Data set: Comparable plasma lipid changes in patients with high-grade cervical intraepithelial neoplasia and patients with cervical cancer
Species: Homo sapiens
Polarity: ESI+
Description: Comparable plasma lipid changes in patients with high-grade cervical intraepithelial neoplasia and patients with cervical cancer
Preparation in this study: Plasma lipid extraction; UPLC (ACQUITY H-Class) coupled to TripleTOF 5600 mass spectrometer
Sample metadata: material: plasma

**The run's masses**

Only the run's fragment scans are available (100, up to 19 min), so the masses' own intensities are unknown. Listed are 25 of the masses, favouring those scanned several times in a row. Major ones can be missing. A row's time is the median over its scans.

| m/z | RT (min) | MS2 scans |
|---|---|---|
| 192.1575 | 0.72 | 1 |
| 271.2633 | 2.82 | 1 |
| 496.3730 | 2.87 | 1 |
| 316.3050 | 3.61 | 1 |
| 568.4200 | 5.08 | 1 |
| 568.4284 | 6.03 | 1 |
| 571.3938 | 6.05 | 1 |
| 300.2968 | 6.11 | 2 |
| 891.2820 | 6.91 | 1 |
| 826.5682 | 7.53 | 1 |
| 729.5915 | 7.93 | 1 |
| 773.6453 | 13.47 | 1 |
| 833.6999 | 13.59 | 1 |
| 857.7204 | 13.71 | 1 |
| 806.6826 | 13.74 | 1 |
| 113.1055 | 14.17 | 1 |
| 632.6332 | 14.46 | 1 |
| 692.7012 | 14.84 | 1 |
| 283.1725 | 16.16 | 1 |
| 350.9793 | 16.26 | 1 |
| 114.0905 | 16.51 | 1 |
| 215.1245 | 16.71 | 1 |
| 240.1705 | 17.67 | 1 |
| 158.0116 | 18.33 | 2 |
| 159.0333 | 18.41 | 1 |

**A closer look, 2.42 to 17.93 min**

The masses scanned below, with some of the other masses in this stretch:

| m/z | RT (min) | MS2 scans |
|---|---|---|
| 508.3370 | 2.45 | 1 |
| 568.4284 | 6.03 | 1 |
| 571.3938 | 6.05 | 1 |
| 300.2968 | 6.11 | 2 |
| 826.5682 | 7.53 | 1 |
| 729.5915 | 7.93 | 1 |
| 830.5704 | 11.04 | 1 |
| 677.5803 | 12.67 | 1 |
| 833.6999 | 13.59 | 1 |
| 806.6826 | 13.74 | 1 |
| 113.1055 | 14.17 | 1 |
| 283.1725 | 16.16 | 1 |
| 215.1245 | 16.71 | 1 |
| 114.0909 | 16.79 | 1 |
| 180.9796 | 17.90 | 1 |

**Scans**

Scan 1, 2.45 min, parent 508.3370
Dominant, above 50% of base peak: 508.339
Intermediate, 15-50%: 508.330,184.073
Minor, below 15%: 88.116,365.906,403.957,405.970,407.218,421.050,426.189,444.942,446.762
A weak lead: LPC 17:1, C25H50NO7P, [M+H]+.
Peak assignments: 508.339 C25H51NO7P+ precursor; 407.218 C19H36O7P+; 184.073 C5H15NO4P+

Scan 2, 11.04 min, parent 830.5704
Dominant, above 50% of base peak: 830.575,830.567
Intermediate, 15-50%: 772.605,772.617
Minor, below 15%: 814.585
Best ion formula, uncertain: C48H81NO8P+.

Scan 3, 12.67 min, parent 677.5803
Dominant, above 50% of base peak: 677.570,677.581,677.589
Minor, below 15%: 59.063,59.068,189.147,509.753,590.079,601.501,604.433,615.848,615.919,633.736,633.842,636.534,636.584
Best ion formula, uncertain: C41H77N2O5+. This ion alone may not settle the call.

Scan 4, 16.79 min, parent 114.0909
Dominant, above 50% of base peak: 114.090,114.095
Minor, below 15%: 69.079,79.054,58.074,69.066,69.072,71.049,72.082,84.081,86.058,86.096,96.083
C6H12NO+; most likely C6H11NO as [M+H]+. No structure assigned.

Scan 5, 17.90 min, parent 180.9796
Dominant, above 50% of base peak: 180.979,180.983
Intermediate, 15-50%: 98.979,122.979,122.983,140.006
Likely inorganic or metal-containing ion.

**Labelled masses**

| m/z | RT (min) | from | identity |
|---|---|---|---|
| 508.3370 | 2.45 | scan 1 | tentatively LPC 17:1, C25H50NO7P [M+H]+ |
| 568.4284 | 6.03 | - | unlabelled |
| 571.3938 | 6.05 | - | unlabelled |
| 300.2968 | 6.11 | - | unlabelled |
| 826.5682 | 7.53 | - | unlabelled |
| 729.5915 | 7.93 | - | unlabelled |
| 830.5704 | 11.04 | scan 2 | tentatively C48H81NO8P+ |
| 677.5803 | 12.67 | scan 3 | tentatively C41H77N2O5+ |
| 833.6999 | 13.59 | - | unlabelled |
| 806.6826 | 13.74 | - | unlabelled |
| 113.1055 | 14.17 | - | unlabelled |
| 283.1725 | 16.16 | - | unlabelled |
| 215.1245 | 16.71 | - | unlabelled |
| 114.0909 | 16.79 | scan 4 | probably C6H11NO [M+H]+ |
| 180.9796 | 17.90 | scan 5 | probably an inorganic or metal-containing ion |